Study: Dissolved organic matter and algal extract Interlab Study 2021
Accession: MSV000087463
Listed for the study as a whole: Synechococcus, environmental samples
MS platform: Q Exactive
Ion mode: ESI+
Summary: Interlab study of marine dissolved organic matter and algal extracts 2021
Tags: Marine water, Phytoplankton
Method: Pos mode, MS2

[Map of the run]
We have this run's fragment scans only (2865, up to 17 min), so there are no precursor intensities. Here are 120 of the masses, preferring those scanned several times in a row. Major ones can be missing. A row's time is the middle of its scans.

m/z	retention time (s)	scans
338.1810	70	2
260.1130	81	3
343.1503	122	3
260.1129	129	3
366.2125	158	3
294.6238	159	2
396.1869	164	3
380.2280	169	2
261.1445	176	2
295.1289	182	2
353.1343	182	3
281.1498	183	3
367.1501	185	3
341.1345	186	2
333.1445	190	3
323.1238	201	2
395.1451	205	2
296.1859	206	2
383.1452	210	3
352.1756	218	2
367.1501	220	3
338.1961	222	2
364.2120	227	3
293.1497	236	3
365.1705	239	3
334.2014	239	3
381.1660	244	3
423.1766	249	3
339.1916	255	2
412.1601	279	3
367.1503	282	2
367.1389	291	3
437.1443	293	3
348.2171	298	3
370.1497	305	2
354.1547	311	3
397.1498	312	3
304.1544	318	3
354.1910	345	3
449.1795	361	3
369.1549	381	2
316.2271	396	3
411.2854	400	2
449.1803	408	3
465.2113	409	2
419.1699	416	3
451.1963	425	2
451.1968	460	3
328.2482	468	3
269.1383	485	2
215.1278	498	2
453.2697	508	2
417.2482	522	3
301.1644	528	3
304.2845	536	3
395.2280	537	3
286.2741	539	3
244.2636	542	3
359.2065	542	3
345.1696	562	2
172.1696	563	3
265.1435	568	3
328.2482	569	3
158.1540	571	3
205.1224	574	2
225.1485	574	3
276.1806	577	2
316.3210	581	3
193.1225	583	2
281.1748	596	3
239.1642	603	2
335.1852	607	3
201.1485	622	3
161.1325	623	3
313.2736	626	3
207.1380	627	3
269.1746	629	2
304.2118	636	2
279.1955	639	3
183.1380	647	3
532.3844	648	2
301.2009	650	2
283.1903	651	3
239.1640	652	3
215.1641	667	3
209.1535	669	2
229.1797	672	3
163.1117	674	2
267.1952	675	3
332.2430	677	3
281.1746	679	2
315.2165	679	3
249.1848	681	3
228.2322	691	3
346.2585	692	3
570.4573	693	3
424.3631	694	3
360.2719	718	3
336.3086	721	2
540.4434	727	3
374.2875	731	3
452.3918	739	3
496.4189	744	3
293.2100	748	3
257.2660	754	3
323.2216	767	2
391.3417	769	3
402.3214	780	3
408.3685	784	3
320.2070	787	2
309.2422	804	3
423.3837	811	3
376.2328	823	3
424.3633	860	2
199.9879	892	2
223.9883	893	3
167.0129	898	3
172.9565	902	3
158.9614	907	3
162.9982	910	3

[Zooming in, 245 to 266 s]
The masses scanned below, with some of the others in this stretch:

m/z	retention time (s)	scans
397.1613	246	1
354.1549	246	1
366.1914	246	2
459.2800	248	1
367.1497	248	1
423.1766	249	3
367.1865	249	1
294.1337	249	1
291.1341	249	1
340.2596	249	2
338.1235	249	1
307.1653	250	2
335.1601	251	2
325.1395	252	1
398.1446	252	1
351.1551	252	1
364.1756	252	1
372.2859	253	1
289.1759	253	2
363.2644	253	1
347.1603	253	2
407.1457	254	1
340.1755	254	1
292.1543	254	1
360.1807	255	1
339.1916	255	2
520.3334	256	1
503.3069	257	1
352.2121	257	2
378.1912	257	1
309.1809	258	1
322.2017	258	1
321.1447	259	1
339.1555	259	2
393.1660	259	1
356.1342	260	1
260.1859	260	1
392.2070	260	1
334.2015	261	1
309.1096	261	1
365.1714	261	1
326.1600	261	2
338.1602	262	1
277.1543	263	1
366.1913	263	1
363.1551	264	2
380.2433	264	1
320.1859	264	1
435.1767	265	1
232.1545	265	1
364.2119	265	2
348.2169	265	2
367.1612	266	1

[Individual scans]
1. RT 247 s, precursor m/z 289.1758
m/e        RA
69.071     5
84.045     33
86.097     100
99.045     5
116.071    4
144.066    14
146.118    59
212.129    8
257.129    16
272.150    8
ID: Likely formula C13H24N2O5 ([M+H]+, ion C13H25N2O5+). Estimated probability 0.98. Class: Carboxylic acids and derivatives.
Assigned peaks: m/z 69.071 C5H9+; m/z 84.045 C4H6NO+; m/z 86.097 C5H12N+; m/z 99.045 C5H7O2+ loss of C8H18N2O3; m/z 116.071 C5H10NO2+ loss of C8H15NO3; m/z 144.066 C6H10NO3+ loss of C7H15NO2; m/z 146.118 C7H16NO2+ loss of C6H9NO3; m/z 212.129 C11H18NO3+ loss of C2H7NO2
Chance of each structure for C13H24N2O5 [M+H]+: 0.13 COC(=O)C(N)CCC(=O)NC(CC(C)C)C(=O)OC (in silico); 0.87 something else

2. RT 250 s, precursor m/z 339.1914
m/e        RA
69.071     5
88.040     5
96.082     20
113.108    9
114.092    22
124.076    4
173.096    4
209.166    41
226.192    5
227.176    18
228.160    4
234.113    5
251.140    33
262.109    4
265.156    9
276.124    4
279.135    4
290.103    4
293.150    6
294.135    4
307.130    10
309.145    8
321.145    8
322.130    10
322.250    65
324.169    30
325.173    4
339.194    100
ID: Low-mass fragments fit 124.076 C7H10NO+, 114.092 C6H12NO+, 113.108 C6H13N2+, 96.082 C6H10N+. No confident formula. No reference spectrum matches.

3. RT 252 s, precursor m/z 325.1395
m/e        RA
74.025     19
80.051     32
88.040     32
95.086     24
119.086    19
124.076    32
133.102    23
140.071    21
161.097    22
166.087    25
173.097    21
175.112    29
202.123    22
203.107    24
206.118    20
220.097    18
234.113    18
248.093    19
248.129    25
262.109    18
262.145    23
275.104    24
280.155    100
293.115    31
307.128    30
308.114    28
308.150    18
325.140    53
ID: Ion formula probably C15H21N2O6+. Estimated probability 0.52.
Assigned peaks: m/z 74.025 C2H4NO2+; m/z 80.051 C5H6N+; m/z 88.040 C3H6NO2+; m/z 95.086 C7H11+; m/z 119.086 C9H11+; m/z 124.076 C7H10NO+; m/z 140.071 C7H10NO2+ loss of C8H11NO4; m/z 161.097 C11H13O+ loss of C4H8N2O5; m/z 166.087 C9H12NO2+ loss of C6H9NO4; m/z 173.097 C12H13O+ loss of C3H8N2O5; m/z 175.112 C12H15O+ loss of C3H6N2O5; m/z 202.123 C13H16NO+ loss of C2H5NO5; m/z 203.107 C13H15O2+ loss of C2H6N2O4; m/z 206.118 C12H16NO2+ loss of C3H5NO4; m/z 220.097 C12H14NO3+ loss of C3H7NO3; m/z 248.093 C13H14NO4+ loss of C2H7NO2; m/z 248.129 C14H18NO3+ loss of CH3NO3; m/z 262.109 C14H16NO4+ loss of CH5NO2; m/z 275.104 C14H15N2O4+; m/z 293.115 C14H17N2O5+ loss of CH4O; m/z 308.114 C15H18NO6+ loss of NH3; m/z 325.140 C15H21N2O6+ (precursor)

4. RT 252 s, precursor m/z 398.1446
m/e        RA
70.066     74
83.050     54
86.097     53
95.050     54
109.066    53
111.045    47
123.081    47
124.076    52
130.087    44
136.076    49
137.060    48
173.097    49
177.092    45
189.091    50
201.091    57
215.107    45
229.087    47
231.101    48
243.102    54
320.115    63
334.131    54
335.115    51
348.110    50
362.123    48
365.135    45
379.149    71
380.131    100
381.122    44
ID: Ion formula probably C18H24NO9+. Estimated probability 0.57.
Assigned peaks: m/z 83.050 C5H7O+; m/z 95.050 C6H7O+; m/z 109.066 C7H9O+; m/z 111.045 C6H7O2+; m/z 137.060 C8H9O2+; m/z 173.097 C12H13O+; m/z 177.092 C11H13O2+; m/z 189.091 C12H13O2+; m/z 201.091 C13H13O2+ loss of C5H11NO7; m/z 229.087 C14H13O3+ loss of C4H11NO6; m/z 243.102 C15H15O3+ loss of C3H9NO6; m/z 320.115 C16H18NO6+ loss of C2H6O3; m/z 334.131 C17H20NO6+ loss of CH2O2 + H2O; m/z 335.115 C17H19O7+ loss of CH5NO2; m/z 348.110 C17H18NO7+; m/z 381.122 C18H21O9+ loss of NH3

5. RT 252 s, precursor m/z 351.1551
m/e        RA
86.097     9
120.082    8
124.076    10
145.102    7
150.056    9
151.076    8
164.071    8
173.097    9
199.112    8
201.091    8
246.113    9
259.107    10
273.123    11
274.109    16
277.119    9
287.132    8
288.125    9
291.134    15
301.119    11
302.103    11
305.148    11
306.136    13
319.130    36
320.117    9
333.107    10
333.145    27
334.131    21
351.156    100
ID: Ion formula C17H23N2O6+; adduct and structure open. Estimated probability 0.98.
Assigned peaks: m/z 86.097 C5H12N+; m/z 120.082 C8H10N+; m/z 124.076 C7H10NO+; m/z 150.056 C8H8NO2+; m/z 151.076 C9H11O2+; m/z 164.071 C9H10NO2+ loss of C8H13NO4; m/z 173.097 C12H13O+ loss of C5H10N2O5; m/z 199.112 C14H15O+ loss of C3H8N2O5; m/z 246.113 C14H16NO3+ loss of C3H7NO3; m/z 259.107 C11H17NO6+•; m/z 273.123 C12H19NO6+•; m/z 274.109 C15H16NO4+ loss of C2H7NO2; m/z 288.125 C16H18NO4+ loss of CH5NO2; m/z 306.136 C16H20NO5+ loss of CH3NO; m/z 334.131 C17H20NO6+ loss of NH3; m/z 351.156 C17H23N2O6+ (precursor)

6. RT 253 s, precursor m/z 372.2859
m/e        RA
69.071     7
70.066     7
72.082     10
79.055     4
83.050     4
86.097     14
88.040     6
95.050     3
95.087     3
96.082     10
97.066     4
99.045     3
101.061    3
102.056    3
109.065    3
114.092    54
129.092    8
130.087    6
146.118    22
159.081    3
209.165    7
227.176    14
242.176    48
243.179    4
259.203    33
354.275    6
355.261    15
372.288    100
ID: Likely formula C19H37N3O4 ([M+H]+, ion C19H38N3O4+). Estimated probability 0.99.
Assigned peaks: m/z 69.071 C5H9+; m/z 70.066 C4H8N+; m/z 72.082 C4H10N+; m/z 79.055 C6H7+; m/z 83.050 C5H7O+; m/z 86.097 C5H12N+; m/z 88.040 C3H6NO2+; m/z 95.050 C6H7O+; m/z 95.087 C7H11+; m/z 96.082 C6H10N+; m/z 97.066 C6H9O+; m/z 99.045 C5H7O2+; m/z 101.061 C5H9O2+; m/z 102.056 C4H8NO2+; m/z 109.065 C7H9O+; m/z 114.092 C6H12NO+; m/z 129.092 C7H13O2+; m/z 130.087 C6H12NO2+; m/z 146.118 C7H16NO2+; m/z 159.081 C11H11O+; m/z 209.165 C12H21N2O+ loss of C7H17NO3; m/z 227.176 C12H23N2O2+ loss of C7H15NO2; m/z 242.176 C13H24NO3+ loss of C6H14N2O; m/z 259.203 C13H27N2O3+ loss of C6H11NO; m/z 355.261 C19H35N2O4+ loss of NH3; m/z 372.288 C19H38N3O4+ (precursor)

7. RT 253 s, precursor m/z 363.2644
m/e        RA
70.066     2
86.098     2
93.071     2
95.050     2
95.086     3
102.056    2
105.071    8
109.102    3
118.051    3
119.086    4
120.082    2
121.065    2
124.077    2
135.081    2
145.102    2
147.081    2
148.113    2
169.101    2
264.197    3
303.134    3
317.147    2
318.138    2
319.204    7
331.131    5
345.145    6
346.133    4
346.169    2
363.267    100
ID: Low-mass fragments fit 147.081 C10H11O+, 124.077 C7H10NO+, 121.065 C8H9O+, 120.082 C8H10N+, 119.086 C9H11+, 118.051 C4H8NO3+, 109.102 C8H13+, 105.071 C8H9+, 102.056 C4H8NO2+, 95.086 C7H11+, 95.050 C6H7O+, 93.071 C7H9+. Often a marker: 120.082 (phenylalanine immonium); isomers are possible. No confident formula. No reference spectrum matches.

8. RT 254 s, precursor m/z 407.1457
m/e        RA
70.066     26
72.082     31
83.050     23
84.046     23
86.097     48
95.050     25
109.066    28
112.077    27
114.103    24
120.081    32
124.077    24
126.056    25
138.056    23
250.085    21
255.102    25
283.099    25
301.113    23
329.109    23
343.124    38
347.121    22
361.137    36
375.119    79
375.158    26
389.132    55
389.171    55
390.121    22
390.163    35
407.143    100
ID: Low-mass fragments fit 138.056 C7H8NO2+, 126.056 C6H8NO2+, 124.077 C7H10NO+, 120.081 C8H10N+, 114.103 C5H12N3+, 112.077 C6H10NO+, 109.066 C7H9O+, 95.050 C6H7O+, 86.097 C5H12N+, 83.050 C5H7O+. Often a marker: 120.081 (phenylalanine immonium), 86.097 (leucine or isoleucine immonium); isomers are possible. No confident formula. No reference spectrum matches.

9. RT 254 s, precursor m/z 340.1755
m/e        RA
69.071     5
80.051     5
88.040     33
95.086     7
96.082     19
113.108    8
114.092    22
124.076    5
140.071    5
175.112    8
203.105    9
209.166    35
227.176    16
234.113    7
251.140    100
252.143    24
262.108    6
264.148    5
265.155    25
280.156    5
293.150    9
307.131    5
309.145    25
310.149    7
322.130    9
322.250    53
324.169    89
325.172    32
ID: Ion formula C17H26NO6+; adduct and structure open. This scan alone may not settle the call.

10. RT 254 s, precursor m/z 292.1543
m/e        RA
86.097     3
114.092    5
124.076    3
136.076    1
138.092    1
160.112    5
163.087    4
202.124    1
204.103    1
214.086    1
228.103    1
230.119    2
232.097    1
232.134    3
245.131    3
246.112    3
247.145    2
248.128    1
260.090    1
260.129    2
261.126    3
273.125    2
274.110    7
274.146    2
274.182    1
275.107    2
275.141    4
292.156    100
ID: Ion formula C16H22NO4+; adduct and structure open. This ion alone may not settle the call. Estimated probability 0.90.
Assigned peaks: m/z 86.097 C5H12N+; m/z 114.092 C6H12NO+ loss of C10H10O3; m/z 124.076 C7H10NO+ loss of C9H12O3; m/z 136.076 C8H10NO+ loss of C8H12O3; m/z 138.092 C8H12NO+ loss of C8H10O3; m/z 160.112 C11H14N+ loss of C5H8O4; m/z 202.124 C13H16NO+ loss of C3H6O3; m/z 204.103 C12H14NO2+ loss of C4H8O2; m/z 228.103 C14H14NO2+; m/z 230.119 C14H16NO2+ loss of C2H6O2; m/z 232.134 C14H18NO2+ loss of C2H4O2; m/z 260.129 C15H18NO3+ loss of CH4O; m/z 274.146 C16H20NO3+ loss of H2O; m/z 292.156 C16H22NO4+ (precursor)

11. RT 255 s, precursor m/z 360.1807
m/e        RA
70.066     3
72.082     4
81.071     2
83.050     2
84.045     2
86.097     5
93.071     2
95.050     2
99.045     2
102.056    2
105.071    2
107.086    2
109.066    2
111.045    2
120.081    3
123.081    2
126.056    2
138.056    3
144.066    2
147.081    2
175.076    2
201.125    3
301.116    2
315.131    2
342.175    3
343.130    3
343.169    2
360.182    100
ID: Ion formula probably C20H26NO5+. Estimated probability 0.81.
Assigned peaks: m/z 70.066 C4H8N+; m/z 72.082 C4H10N+; m/z 81.071 C6H9+; m/z 83.050 C5H7O+; m/z 84.045 C4H6NO+; m/z 86.097 C5H12N+; m/z 93.071 C7H9+; m/z 95.050 C6H7O+; m/z 99.045 C5H7O2+; m/z 102.056 C4H8NO2+; m/z 105.071 C8H9+; m/z 107.086 C8H11+; m/z 109.066 C7H9O+; m/z 111.045 C6H7O2+; m/z 120.081 C8H10N+; m/z 126.056 C6H8NO2+; m/z 138.056 C7H8NO2+; m/z 144.066 C6H10NO3+; m/z 147.081 C10H11O+; m/z 175.076 C11H11O2+ loss of C9H15NO3; m/z 360.182 C20H26NO5+ (precursor)

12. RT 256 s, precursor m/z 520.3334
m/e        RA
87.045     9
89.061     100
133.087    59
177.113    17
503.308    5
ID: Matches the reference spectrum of undecaethylene glycol. Formula C22H46O12, ion [M+NH4]+, structure OCCOCCOCCOCCOCCOCCOCCOCCOCCOCCOCCO.
Assigned peaks: m/z 87.045 C4H7O2+; m/z 89.061 C4H9O2+ (piece *CCOCCO); m/z 177.113 C8H17O4+ (piece *CCOCCOCCOCCO)

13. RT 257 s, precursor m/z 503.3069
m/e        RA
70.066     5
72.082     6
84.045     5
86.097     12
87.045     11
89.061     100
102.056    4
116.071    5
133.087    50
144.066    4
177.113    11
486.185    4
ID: Appears at about the same time as scan 12, and the two masses fit one molecule, C22H46O12, as [M+NH4]+ there and [M+H]+ here. Without that clue: Low-mass fragments fit 116.071 C5H10NO2+, 89.061 C4H9O2+, 86.097 C5H12N+. Often a marker: 89.061 (polyethylene glycol unit); isomers are possible. No confident formula. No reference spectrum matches.

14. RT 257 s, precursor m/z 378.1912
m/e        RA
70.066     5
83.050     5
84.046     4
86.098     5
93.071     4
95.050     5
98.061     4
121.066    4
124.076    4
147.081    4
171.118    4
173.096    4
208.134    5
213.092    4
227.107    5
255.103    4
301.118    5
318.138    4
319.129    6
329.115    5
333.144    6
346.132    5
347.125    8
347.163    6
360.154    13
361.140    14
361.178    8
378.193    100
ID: Ion formula probably C20H28NO6+. Estimated probability 0.57.
Assigned peaks: m/z 70.066 C4H8N+; m/z 83.050 C5H7O+; m/z 84.046 C4H6NO+; m/z 86.098 C5H12N+; m/z 93.071 C7H9+; m/z 95.050 C6H7O+; m/z 98.061 C5H8NO+; m/z 121.066 C8H9O+; m/z 124.076 C7H10NO+; m/z 147.081 C10H11O+; m/z 171.118 C13H15+; m/z 173.096 C12H13O+; m/z 208.134 C12H18NO2+ loss of C8H10O4; m/z 213.092 C14H13O2+ loss of C6H15NO4; m/z 378.193 C20H28NO6+ (precursor)
Chance of each structure for C20H24O6 [M+NH4]+: 0.04 Multigilin, C=C1C(=O)OC2C(O)C(C)C3C=CC(=O)C3(C)C(OC(=O)C(C)=CC)C12; 0.04 Fastigilin C, C=C1C(=O)OC2C(O)C(C)C3C=CC(=O)C3(C)C(OC(=O)C=C(C)C)C12; 0.03 C=C1C(=O)OC2C1C(O)C(OC(=O)C(C)=CC)C(C)C1C(=O)C=C(C)C21; 0.89 something else

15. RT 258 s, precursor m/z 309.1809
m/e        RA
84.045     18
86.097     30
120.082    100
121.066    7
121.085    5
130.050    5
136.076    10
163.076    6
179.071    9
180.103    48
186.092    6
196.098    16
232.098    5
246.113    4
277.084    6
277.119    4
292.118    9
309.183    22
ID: Likely formula C16H24N2O4 ([M+H]+, ion C16H25N2O4+). Estimated probability 0.91. Class: Carboxylic acids and derivatives. This scan alone may not settle the call.
Assigned peaks: m/z 84.045 C4H6NO+; m/z 86.097 C5H12N+; m/z 120.082 C8H10N+ loss of C8H15NO4; m/z 121.066 C8H9O+ loss of C8H16N2O3; m/z 130.050 C5H8NO3+ loss of C11H17NO; m/z 136.076 C8H10NO+ loss of C8H15NO3; m/z 163.076 C10H11O2+ loss of C6H14N2O2; m/z 179.071 C10H11O3+ loss of C6H14N2O; m/z 180.103 C10H14NO2+ loss of C6H11NO2; m/z 196.098 C10H14NO3+ loss of C6H11NO; m/z 232.098 C13H14NO3+; m/z 309.183 C16H25N2O4+ (precursor)

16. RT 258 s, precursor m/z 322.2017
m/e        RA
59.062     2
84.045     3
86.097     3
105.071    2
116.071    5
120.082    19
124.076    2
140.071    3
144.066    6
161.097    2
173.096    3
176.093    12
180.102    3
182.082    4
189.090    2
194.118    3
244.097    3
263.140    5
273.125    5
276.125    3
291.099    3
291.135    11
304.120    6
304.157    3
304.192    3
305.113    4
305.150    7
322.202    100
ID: Ion formula probably C18H28NO4+. Estimated probability 0.77.
Assigned peaks: m/z 84.045 C4H6NO+; m/z 86.097 C5H12N+; m/z 105.071 C8H9+; m/z 116.071 C5H10NO2+; m/z 120.082 C8H10N+; m/z 124.076 C7H10NO+ loss of C11H18O3; m/z 140.071 C7H10NO2+ loss of C11H18O2; m/z 144.066 C6H10NO3+ loss of C12H18O; m/z 161.097 C11H13O+ loss of C7H15NO3; m/z 173.096 C12H13O+ loss of C6H15NO3; m/z 176.093 C7H14NO4+ loss of C11H14; m/z 180.102 C10H14NO2+ loss of C8H14O2; m/z 182.082 C9H12NO3+ loss of C9H16O; m/z 194.118 C11H16NO2+ loss of C7H12O2; m/z 304.192 C18H26NO3+ loss of H2O; m/z 322.202 C18H28NO4+ (precursor)

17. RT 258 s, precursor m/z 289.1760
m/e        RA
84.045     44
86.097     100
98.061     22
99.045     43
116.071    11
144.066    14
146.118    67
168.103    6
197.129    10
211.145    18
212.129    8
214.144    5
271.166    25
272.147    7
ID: Likely formula C13H24N2O5 ([M+H]+, ion C13H25N2O5+). Estimated probability 0.97.
Assigned peaks: m/z 84.045 C4H6NO+; m/z 86.097 C5H12N+; m/z 98.061 C5H8NO+ loss of C8H17NO4; m/z 99.045 C5H7O2+ loss of C8H18N2O3; m/z 116.071 C5H10NO2+ loss of C8H15NO3; m/z 144.066 C6H10NO3+ loss of C7H15NO2; m/z 146.118 C7H16NO2+ loss of C6H9NO3; m/z 168.103 C9H14NO2+ loss of C4H11NO3; m/z 197.129 C10H17N2O2+ loss of C3H8O3; m/z 211.145 C11H19N2O2+ loss of C2H6O3; m/z 212.129 C11H18NO3+ loss of C2H7NO2; m/z 214.144 C11H20NO3+ loss of C2H5NO2; m/z 271.166 C13H23N2O4+ loss of H2O

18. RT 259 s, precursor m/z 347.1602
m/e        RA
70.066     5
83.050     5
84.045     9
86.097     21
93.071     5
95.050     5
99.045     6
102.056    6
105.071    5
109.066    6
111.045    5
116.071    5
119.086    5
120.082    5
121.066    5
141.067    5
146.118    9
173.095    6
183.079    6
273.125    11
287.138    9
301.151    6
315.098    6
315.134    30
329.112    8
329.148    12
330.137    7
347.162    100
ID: Ion formula probably C18H23N2O5+. Estimated probability 0.64.
Assigned peaks: m/z 70.066 C4H8N+; m/z 83.050 C5H7O+; m/z 84.045 C4H6NO+; m/z 86.097 C5H12N+; m/z 93.071 C7H9+; m/z 95.050 C6H7O+; m/z 99.045 C5H7O2+; m/z 102.056 C4H8NO2+; m/z 105.071 C8H9+; m/z 109.066 C7H9O+; m/z 111.045 C6H7O2+; m/z 116.071 C5H10NO2+; m/z 119.086 C9H11+; m/z 120.082 C8H10N+; m/z 121.066 C8H9O+; m/z 141.067 C6H9N2O2+; m/z 146.118 C7H16NO2+; m/z 273.125 C15H17N2O3+ loss of C3H6O2; m/z 347.162 C18H23N2O5+ (precursor)

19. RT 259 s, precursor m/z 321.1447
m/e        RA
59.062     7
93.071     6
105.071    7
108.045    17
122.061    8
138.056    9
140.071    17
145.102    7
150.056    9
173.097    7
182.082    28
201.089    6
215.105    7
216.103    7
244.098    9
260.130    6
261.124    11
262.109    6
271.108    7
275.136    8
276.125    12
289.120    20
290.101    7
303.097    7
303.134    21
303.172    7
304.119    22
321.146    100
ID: Ion formula C16H21N2O5+; adduct and structure open. Estimated probability 0.99.
Assigned peaks: m/z 59.062 C2H7N2+; m/z 93.071 C7H9+; m/z 105.071 C8H9+; m/z 108.045 C6H6NO+; m/z 122.061 C7H8NO+ loss of C9H13NO4; m/z 138.056 C7H8NO2+ loss of C9H13NO3; m/z 140.071 C7H10NO2+ loss of C9H11NO3; m/z 150.056 C8H8NO2+ loss of C8H13NO3; m/z 173.097 C12H13O+ loss of C4H8N2O4; m/z 182.082 C9H12NO3+ loss of C7H9NO2; m/z 216.103 C13H14NO2+ loss of C3H7NO3; m/z 244.098 C14H14NO3+ loss of C2H7NO2; m/z 260.130 C15H18NO3+ loss of CH3NO2; m/z 262.109 C14H16NO4+ loss of C2H5NO; m/z 276.125 C15H18NO4+ loss of CH3NO; m/z 289.120 C15H17N2O4+ loss of CH4O; m/z 304.119 C16H18NO5+ loss of NH3; m/z 321.146 C16H21N2O5+ (precursor)

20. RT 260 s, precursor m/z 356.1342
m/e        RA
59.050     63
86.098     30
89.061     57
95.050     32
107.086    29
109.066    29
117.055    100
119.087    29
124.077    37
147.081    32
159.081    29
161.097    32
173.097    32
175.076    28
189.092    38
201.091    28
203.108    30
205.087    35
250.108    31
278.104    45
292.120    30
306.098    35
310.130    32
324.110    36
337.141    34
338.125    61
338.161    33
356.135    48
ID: Likely formula C16H21NO8 ([M+H]+, ion C16H22NO8+). Estimated probability 0.71.
Assigned peaks: m/z 59.050 C3H7O+; m/z 86.098 C5H12N+; m/z 89.061 C4H9O2+; m/z 95.050 C6H7O+; m/z 107.086 C8H11+; m/z 109.066 C7H9O+; m/z 117.055 C5H9O3+; m/z 119.087 C9H11+; m/z 124.077 C7H10NO+; m/z 147.081 C10H11O+; m/z 159.081 C11H11O+ loss of C5H11NO7; m/z 161.097 C11H13O+ loss of C5H9NO7; m/z 173.097 C12H13O+ loss of C4H9NO7; m/z 175.076 C11H11O2+ loss of C5H11NO6; m/z 189.092 C12H13O2+ loss of C4H9NO6; m/z 203.108 C13H15O2+ loss of C3H7NO6; m/z 205.087 C12H13O3+ loss of C4H9NO5; m/z 250.108 C13H16NO4+ loss of C3H6O4; m/z 278.104 C14H16NO5+ loss of C2H6O3; m/z 292.120 C15H18NO5+ loss of CH2O2 + H2O; m/z 306.098 C15H16NO6+; m/z 310.130 C15H20NO6+ loss of CH2O2; m/z 324.110 C15H18NO7+ loss of CH4O; m/z 338.125 C16H20NO7+ loss of H2O; m/z 356.135 C16H22NO8+ (precursor)

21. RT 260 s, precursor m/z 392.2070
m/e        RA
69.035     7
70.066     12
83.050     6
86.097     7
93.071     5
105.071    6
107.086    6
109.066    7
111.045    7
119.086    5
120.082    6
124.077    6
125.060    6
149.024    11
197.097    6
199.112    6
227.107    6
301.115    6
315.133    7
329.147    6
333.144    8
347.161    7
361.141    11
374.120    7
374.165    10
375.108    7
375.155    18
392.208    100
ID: Ion formula probably C21H30NO6+. Estimated probability 0.56.
Assigned peaks: m/z 69.035 C4H5O+; m/z 70.066 C4H8N+; m/z 83.050 C5H7O+; m/z 86.097 C5H12N+; m/z 93.071 C7H9+; m/z 105.071 C8H9+; m/z 107.086 C8H11+; m/z 109.066 C7H9O+; m/z 111.045 C6H7O2+; m/z 119.086 C9H11+; m/z 120.082 C8H10N+; m/z 124.077 C7H10NO+; m/z 125.060 C7H9O2+; m/z 149.024 C8H5O3+; m/z 197.097 C14H13O+ loss of C7H17NO5; m/z 392.208 C21H30NO6+ (precursor)

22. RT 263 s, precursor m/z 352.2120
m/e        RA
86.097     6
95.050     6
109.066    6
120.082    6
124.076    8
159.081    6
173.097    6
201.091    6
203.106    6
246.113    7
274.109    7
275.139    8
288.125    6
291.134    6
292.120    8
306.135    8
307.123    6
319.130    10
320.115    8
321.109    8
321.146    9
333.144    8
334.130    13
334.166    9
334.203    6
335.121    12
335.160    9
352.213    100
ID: Ion formula probably C19H30NO5+. This ion alone may not settle the call.

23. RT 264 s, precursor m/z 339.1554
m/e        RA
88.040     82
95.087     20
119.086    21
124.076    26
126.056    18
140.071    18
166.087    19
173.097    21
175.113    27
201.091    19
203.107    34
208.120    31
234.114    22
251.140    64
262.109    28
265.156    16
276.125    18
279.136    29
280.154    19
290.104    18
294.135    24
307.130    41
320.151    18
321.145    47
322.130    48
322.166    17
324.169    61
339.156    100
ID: Ion formula C16H23N2O6+; adduct and structure open. Estimated probability 0.97.
Assigned peaks: m/z 88.040 C3H6NO2+; m/z 95.087 C7H11+; m/z 119.086 C9H11+; m/z 124.076 C7H10NO+; m/z 126.056 C6H8NO2+; m/z 140.071 C7H10NO2+ loss of C9H13NO4; m/z 166.087 C9H12NO2+ loss of C7H11NO4; m/z 173.097 C12H13O+ loss of C4H10N2O5; m/z 175.113 C12H15O+ loss of C4H8N2O5; m/z 208.120 C8H18NO5+ loss of C8H5NO; m/z 234.114 C13H16NO3+ loss of C3H7NO3; m/z 251.140 C13H19N2O3+ loss of C3H4O3; m/z 262.109 C14H16NO4+ loss of C2H7NO2; m/z 265.156 C14H21N2O3+ loss of C2H2O3; m/z 276.125 C15H18NO4+ loss of CH5NO2; m/z 279.136 C14H19N2O4+ loss of C2H4O2; m/z 290.104 C15H16NO5+; m/z 294.135 C15H20NO5+ loss of CH3NO; m/z 307.130 C15H19N2O5+ loss of CH4O; m/z 322.130 C16H20NO6+ loss of NH3; m/z 339.156 C16H23N2O6+ (precursor)

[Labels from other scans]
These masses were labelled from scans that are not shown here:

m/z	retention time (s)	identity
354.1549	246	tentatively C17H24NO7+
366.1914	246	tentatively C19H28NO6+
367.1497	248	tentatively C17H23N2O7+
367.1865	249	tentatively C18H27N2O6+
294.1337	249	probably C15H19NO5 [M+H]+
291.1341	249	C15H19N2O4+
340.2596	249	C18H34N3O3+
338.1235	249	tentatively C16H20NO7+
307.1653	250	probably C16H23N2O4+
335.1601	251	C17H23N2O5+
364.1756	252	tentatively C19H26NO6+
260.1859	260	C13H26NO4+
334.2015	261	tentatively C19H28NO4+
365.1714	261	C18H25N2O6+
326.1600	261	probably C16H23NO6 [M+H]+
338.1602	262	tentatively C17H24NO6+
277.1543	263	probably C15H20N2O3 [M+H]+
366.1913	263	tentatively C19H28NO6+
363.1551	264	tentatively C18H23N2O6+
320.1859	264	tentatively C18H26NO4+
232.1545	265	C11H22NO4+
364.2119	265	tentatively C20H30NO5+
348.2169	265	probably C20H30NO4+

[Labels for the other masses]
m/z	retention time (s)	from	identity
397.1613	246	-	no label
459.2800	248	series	probably a PEG-type polymer or detergent, in a series 44.026 Da apart in neutral mass
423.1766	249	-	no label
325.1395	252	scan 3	tentatively C15H21N2O6+
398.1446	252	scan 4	tentatively C18H24NO9+
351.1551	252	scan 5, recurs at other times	C17H23N2O6+ (perhaps background, or a peak's tail)
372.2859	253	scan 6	probably C19H37N3O4 [M+H]+
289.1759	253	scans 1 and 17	probably C13H24N2O5 [M+H]+
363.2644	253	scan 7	no label
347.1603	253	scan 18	tentatively C18H23N2O5+
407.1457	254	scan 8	no label
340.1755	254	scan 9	probably C17H26NO6+
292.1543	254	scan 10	probably C16H22NO4+
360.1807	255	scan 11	tentatively C20H26NO5+
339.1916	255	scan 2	no label
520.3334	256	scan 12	putatively undecaethylene glycol, C22H46O12 [M+NH4]+, usually a lab contaminant
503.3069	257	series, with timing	probably [M+H]+ of the molecule that gives 520.3334 (putatively undecaethylene glycol), usually a lab contaminant
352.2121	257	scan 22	tentatively C19H30NO5+
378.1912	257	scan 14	tentatively C20H28NO6+
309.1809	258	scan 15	probably C16H24N2O4 [M+H]+
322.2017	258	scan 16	tentatively C18H28NO4+
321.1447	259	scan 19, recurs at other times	C16H21N2O5+ (perhaps background, or a peak's tail)
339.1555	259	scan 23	C16H23N2O6+
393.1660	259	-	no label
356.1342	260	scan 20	probably C16H21NO8 [M+H]+
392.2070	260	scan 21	tentatively C21H30NO6+
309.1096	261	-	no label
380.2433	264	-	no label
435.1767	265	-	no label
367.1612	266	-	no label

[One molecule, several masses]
- At 256 s, 2 masses probably come from one molecule, putatively undecaethylene glycol (C22H46O12), usually a lab contaminant: 520.3334 [M+NH4]+ and 503.3069 [M+H]+.